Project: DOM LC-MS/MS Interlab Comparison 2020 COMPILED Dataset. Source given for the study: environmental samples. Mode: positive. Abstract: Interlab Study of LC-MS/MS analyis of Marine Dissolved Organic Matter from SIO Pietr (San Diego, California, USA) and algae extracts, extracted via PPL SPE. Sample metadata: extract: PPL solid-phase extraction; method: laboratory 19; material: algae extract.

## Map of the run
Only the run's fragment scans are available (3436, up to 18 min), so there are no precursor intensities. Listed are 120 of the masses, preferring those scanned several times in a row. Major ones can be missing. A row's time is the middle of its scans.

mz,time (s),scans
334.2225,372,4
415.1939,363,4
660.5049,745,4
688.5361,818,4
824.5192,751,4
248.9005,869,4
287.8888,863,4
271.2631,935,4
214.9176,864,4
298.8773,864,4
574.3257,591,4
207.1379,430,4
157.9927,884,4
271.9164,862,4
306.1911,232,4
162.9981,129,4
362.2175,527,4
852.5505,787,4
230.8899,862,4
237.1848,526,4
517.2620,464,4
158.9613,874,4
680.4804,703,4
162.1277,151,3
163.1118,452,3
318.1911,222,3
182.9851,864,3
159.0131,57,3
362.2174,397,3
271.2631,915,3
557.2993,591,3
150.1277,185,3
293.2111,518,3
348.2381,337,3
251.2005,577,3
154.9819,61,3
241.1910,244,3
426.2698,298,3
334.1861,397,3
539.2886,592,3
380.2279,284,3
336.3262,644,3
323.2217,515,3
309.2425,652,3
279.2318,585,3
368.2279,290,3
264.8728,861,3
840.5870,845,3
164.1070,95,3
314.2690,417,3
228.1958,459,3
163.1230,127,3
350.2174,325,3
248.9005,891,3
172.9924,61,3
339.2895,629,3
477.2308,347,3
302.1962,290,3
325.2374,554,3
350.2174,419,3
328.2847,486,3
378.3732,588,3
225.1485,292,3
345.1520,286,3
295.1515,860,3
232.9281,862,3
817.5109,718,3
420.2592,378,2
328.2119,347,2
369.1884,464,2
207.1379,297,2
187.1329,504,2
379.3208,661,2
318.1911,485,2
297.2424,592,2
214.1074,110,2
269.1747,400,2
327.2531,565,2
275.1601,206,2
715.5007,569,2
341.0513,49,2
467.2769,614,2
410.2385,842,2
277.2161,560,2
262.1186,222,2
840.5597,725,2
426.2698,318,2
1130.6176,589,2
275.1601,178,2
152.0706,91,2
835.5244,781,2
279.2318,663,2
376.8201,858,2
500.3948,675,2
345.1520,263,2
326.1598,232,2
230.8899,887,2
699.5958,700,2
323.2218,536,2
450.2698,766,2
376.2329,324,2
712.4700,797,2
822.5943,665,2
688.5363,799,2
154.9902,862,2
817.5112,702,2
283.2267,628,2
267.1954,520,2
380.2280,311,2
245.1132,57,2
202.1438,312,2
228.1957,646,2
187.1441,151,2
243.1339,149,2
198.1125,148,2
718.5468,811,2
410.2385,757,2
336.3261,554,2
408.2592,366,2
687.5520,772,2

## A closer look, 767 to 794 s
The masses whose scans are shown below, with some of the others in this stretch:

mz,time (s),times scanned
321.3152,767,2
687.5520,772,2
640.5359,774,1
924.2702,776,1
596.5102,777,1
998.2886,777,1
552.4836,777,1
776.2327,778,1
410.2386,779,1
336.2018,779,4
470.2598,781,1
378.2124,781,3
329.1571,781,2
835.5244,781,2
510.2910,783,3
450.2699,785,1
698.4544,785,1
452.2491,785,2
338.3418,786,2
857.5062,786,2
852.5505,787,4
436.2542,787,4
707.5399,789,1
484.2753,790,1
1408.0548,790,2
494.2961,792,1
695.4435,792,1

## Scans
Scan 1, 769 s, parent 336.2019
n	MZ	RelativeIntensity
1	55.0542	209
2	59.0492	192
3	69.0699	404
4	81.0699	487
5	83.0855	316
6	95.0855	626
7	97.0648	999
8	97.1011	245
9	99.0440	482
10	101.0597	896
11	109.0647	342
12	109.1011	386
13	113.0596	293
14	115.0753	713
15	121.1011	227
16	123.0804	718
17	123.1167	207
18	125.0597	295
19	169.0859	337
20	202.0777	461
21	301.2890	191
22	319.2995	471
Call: Ion C15H30NO7+, likely [M+NH4]+ of C15H26O7; structure open.

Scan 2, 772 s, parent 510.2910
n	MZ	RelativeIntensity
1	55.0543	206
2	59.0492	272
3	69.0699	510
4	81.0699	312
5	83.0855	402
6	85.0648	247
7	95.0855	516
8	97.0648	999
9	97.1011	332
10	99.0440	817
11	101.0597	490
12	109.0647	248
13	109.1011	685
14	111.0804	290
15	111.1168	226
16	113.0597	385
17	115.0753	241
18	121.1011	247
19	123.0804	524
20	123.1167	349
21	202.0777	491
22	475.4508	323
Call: Candidate ion formulas, none certain: C23H44NO11+, score 0.72. Top candidate: [M+NH4]+ of C23H40O11. Fragments with one fitting formula: 109.1011 C8H13+, 99.0440 C5H7O2+, 97.0648 C6H9O+, 95.0855 C7H11+, 69.0699 C5H9+.

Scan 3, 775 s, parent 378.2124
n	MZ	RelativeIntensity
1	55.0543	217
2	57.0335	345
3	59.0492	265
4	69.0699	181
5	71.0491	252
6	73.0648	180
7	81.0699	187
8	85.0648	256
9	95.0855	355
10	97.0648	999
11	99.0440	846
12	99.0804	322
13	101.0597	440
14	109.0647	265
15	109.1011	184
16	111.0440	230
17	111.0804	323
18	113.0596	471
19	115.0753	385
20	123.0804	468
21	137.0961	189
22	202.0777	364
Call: Assigned product ions: 113.0596 C6H9O2+, 99.0440 C5H7O2+, 97.0648 C6H9O+. Best ion formula, uncertain: C17H32NO8+.

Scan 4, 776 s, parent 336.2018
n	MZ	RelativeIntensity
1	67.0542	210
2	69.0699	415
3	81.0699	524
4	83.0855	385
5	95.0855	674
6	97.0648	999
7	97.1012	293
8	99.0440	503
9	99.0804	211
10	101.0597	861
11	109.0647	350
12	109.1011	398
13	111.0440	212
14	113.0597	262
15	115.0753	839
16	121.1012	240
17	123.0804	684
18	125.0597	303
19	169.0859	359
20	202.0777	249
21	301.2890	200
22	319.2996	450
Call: Ion C15H30NO7+, likely [M+NH4]+ of C15H26O7; structure open.

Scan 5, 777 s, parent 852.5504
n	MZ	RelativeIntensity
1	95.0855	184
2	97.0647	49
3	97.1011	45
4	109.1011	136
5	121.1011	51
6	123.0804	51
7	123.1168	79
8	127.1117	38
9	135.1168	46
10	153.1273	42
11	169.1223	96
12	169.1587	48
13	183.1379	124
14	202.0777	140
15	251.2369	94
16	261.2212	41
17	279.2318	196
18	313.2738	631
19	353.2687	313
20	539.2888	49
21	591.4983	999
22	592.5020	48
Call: Fragments with one fitting formula: 169.1223 C10H17O2+, 109.1011 C8H13+, 95.0855 C7H11+.

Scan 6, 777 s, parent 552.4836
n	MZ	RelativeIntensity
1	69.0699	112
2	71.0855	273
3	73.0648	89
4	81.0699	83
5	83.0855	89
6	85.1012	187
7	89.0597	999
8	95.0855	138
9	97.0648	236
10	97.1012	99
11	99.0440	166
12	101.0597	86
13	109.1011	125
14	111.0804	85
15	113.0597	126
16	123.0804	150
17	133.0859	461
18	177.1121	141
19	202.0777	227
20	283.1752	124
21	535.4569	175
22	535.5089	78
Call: Assigned ions: 97.0648 C6H9O+, 85.1012 C6H13+, 71.0855 C5H11+. Tentatively CCCCCCCCCCCCCCCCCCOCCOCCOCCOCCOCCOCCO or a related isomer (C30H62O7, [M+NH4]+).
Candidates for C30H62O7 [M+NH4]+, with the chance of each: CCCCCCCCCCCCCCCCCCOCCOCCOCCOCCOCCOCCO 0.37; none of these 0.63

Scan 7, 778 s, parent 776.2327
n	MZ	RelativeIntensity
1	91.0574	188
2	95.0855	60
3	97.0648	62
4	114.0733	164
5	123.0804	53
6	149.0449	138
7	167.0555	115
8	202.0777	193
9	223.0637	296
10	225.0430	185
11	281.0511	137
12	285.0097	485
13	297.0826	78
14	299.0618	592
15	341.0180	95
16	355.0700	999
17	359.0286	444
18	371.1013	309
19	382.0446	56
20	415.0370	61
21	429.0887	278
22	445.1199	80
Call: Fragments with one fitting formula: 149.0449 C5H9O5+, 97.0648 C6H9O+, 95.0855 C7H11+.

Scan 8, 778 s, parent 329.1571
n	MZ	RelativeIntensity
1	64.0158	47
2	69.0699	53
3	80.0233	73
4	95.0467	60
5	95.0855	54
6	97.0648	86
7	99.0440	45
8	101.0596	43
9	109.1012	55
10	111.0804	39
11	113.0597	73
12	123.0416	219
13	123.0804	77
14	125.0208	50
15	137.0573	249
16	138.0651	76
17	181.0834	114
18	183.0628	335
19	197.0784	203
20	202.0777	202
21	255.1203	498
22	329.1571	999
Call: Fragments: 255.1203 C11H20NaO5+, 183.0628 C7H12NaO4+, 137.0573 C6H10NaO2+. Ion C14H26NaO7+, likely [M+Na]+ of C14H26O7; structure open.

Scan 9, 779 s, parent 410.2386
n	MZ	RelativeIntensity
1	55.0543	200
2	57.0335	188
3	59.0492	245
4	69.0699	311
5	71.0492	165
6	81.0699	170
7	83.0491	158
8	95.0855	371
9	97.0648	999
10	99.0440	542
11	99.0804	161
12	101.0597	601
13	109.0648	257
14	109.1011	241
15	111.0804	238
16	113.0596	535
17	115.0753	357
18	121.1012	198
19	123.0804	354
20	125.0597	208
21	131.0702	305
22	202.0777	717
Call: Fragments: 101.0597 C5H9O2+, 97.0648 C6H9O+. Ion C18H36NO9+, likely [M+NH4]+ of C18H32O9; structure open.

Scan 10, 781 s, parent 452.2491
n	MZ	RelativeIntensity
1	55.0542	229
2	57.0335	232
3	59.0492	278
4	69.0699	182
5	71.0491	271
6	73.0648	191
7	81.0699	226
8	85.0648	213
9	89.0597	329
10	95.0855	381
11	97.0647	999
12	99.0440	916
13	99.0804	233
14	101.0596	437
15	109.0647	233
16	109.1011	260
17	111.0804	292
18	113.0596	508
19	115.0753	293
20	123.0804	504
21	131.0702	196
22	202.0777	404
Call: Best ion formula, uncertain: C20H38NO10+. Another ion of the same compound would help confirm this.

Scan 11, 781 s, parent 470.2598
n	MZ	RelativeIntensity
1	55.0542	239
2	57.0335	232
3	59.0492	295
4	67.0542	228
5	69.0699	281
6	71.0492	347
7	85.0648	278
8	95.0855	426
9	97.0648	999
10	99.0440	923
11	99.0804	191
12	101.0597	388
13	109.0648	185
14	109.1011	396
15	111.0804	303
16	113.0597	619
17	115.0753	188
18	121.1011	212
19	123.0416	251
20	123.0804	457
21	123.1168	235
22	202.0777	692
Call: Ion C20H40NO11+, likely [M+NH4]+ of C20H36O11; structure open.

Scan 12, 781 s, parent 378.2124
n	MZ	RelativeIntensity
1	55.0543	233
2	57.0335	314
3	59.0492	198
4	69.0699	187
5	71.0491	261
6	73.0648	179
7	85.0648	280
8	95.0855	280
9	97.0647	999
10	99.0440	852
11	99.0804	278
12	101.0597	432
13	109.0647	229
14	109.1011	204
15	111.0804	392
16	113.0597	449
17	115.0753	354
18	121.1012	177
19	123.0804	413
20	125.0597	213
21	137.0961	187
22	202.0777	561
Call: Ion C17H32NO8+, likely [M+NH4]+ of C17H28O8; structure open.
Candidates for C17H28O8 [M+NH4]+, with the chance of each: C(OCC(COCC1CO1)(COCC1CO1)COCC1CO1)C1CO1 0.13; none of these 0.87

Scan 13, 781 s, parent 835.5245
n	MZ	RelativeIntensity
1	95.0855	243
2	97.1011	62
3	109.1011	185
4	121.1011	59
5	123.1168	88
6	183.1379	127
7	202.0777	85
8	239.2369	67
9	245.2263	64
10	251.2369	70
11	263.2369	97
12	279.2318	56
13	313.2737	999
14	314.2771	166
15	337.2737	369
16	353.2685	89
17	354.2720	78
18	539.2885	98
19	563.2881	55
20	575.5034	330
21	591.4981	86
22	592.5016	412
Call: Fragments with one fitting formula: 109.1011 C8H13+, 97.1011 C7H13+, 95.0855 C7H11+.

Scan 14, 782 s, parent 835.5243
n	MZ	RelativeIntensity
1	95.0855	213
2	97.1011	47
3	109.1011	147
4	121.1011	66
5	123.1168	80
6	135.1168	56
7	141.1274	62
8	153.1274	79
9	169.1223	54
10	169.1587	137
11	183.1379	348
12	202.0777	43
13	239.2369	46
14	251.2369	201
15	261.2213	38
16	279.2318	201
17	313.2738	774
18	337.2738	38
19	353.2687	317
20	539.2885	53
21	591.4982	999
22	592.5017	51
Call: Best ion formula, uncertain: C41H80NaO13S+. Another ion of the same compound would help confirm this.

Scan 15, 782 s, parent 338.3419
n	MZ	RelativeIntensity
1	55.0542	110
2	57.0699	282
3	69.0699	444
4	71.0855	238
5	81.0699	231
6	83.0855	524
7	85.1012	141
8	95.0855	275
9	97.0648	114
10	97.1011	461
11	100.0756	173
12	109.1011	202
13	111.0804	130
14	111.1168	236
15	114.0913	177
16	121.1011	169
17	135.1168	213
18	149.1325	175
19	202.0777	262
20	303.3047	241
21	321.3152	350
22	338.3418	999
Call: Fragments: 97.1011 C7H13+, 83.0855 C6H11+. Ion C22H44NO+, likely [M+H]+ of C22H43NO; structure open. Likely class: Fatty Acyls.

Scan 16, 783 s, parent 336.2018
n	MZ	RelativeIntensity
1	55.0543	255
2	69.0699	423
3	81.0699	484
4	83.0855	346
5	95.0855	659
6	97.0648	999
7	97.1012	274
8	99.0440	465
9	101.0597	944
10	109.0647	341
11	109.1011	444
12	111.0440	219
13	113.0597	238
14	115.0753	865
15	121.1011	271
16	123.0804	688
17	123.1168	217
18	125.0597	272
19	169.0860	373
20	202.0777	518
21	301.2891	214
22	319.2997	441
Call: Ion C15H30NO7+, likely [M+NH4]+ of C15H26O7; structure open.

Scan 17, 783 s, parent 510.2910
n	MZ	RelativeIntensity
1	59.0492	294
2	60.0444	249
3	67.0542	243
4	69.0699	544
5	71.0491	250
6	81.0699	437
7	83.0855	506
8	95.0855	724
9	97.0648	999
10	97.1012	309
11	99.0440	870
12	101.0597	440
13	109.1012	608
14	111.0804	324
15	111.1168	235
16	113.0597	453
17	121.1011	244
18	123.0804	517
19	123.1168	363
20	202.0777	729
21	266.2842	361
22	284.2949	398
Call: Fragments with one fitting formula: 109.1012 C8H13+, 99.0440 C5H7O2+, 97.0648 C6H9O+, 95.0855 C7H11+, 69.0699 C5H9+.

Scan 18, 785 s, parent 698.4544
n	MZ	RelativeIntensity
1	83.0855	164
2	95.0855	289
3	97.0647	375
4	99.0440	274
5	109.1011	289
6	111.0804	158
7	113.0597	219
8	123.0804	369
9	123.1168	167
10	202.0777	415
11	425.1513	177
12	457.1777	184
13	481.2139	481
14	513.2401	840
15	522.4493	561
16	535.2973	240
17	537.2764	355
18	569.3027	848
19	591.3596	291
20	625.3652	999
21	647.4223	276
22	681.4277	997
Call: Precursor loses NH3 to 681.4277. Fragments with one fitting formula: 113.0597 C6H9O2+, 109.1011 C8H13+, 99.0440 C5H7O2+, 97.0647 C6H9O+, 95.0855 C7H11+.

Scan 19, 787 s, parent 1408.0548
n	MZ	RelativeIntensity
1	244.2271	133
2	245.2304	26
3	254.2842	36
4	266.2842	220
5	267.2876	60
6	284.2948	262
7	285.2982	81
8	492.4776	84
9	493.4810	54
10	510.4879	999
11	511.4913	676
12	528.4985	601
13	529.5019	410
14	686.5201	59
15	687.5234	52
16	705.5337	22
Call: Assigned product ions: 510.4879 C32H64NO3+, 492.4776 C32H62NO2+, 284.2948 C18H38NO+, 266.2842 C18H36N+, 244.2271 C14H30NO2+. Best ion formula, uncertain: C76H147N2O20+.

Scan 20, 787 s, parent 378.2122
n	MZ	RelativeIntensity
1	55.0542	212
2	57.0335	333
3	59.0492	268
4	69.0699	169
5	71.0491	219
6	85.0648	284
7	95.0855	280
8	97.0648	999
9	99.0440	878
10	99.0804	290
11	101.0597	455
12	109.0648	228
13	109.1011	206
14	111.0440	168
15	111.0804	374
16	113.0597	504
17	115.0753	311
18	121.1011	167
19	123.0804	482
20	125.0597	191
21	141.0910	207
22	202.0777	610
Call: Ion C17H32NO8+, likely [M+NH4]+ of C17H28O8; structure open.
Candidates for C17H28O8 [M+NH4]+, with the chance of each: C(OCC(COCC1CO1)(COCC1CO1)COCC1CO1)C1CO1 0.13; none of these 0.87

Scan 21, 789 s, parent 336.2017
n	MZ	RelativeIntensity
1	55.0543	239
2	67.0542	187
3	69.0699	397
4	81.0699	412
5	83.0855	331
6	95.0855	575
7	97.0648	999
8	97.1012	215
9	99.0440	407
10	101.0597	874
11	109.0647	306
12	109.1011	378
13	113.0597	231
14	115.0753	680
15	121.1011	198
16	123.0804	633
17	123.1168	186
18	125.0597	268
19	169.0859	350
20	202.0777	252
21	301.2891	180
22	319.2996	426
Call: Ion C15H30NO7+, likely [M+NH4]+ of C15H26O7; structure open.

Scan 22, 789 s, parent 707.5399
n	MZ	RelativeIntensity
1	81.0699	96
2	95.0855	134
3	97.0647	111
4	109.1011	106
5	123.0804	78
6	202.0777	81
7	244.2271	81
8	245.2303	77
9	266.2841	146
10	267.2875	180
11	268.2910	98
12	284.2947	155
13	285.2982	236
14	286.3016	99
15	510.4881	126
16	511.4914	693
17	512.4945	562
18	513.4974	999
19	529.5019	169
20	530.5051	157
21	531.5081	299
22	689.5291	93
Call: Precursor loses C6H8O6 to 531.5081. Fragments with one fitting formula: 109.1011 C8H13+, 97.0647 C6H9O+, 95.0855 C7H11+, 81.0699 C6H9+.

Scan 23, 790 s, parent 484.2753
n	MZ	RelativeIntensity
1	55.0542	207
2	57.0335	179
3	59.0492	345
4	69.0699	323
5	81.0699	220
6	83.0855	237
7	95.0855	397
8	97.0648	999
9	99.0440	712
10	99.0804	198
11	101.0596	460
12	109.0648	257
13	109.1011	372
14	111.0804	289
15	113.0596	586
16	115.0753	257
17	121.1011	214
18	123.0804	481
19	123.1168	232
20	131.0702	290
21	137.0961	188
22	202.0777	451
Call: Best ion formula, uncertain: C21H42NO11+.

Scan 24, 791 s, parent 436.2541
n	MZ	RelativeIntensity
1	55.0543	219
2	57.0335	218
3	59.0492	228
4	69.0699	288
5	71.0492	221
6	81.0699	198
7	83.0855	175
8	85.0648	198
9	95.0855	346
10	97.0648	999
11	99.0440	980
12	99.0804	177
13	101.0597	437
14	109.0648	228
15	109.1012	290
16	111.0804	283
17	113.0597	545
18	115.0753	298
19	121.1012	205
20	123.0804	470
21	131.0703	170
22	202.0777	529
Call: Ion C20H38NO9+, likely [M+NH4]+ of C20H34O9; structure open.

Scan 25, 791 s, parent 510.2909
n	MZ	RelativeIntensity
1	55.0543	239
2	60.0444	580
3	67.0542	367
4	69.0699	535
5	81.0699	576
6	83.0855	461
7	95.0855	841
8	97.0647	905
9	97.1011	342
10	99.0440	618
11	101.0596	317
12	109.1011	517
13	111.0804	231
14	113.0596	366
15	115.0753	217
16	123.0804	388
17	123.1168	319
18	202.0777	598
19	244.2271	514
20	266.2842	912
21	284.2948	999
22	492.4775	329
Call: Candidate ion formulas, none certain: C23H44NO11+, score 0.72. Fragments with one fitting formula: 99.0440 C5H7O2+, 97.0647 C6H9O+, 95.0855 C7H11+, 81.0699 C6H9+, 60.0444 C2H6NO+.

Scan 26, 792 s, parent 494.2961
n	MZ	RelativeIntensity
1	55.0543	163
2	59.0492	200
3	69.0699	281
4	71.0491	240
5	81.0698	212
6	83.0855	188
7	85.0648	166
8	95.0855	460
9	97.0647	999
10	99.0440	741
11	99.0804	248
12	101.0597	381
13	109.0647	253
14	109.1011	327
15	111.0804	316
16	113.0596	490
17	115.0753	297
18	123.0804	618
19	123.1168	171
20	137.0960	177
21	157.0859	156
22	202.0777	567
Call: Ion C23H44NO10+, likely [M+NH4]+ of C23H40O10; structure open.

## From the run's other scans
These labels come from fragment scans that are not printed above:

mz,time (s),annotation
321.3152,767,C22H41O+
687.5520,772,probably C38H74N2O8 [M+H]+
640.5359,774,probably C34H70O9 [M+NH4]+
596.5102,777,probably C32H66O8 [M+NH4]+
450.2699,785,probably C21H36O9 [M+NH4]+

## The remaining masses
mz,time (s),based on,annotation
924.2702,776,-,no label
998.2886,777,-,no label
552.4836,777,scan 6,"tentatively CCCCCCCCCCCCCCCCCCOCCOCCOCCOCCOCCOCCO or an isomer, C30H62O7 [M+NH4]+, usually a lab contaminant"
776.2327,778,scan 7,no label
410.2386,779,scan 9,probably C18H32O9 [M+NH4]+
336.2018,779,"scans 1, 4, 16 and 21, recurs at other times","probably C15H26O7 [M+NH4]+ (perhaps background, or a peak's tail)"
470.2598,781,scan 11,probably C20H36O11 [M+NH4]+
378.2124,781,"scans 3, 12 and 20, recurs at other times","probably C17H28O8 [M+NH4]+ (perhaps background, or a peak's tail)"
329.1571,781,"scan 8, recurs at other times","probably C14H26O7 [M+Na]+ (perhaps background, or a peak's tail)"
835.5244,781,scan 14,tentatively C41H80NaO13S+
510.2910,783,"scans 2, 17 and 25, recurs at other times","no label (perhaps background, or a peak's tail)"
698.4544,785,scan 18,no label
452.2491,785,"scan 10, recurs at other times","tentatively C20H38NO10+ (perhaps background, or a peak's tail)"
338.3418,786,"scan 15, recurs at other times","probably C22H43NO [M+H]+ (perhaps background, or a peak's tail)"
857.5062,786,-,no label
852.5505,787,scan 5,no label
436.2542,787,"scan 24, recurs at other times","probably C20H34O9 [M+NH4]+ (perhaps background, or a peak's tail)"
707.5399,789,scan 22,no label
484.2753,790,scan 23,tentatively C21H42NO11+
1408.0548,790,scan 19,tentatively C76H147N2O20+
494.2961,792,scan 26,probably C23H40O10 [M+NH4]+
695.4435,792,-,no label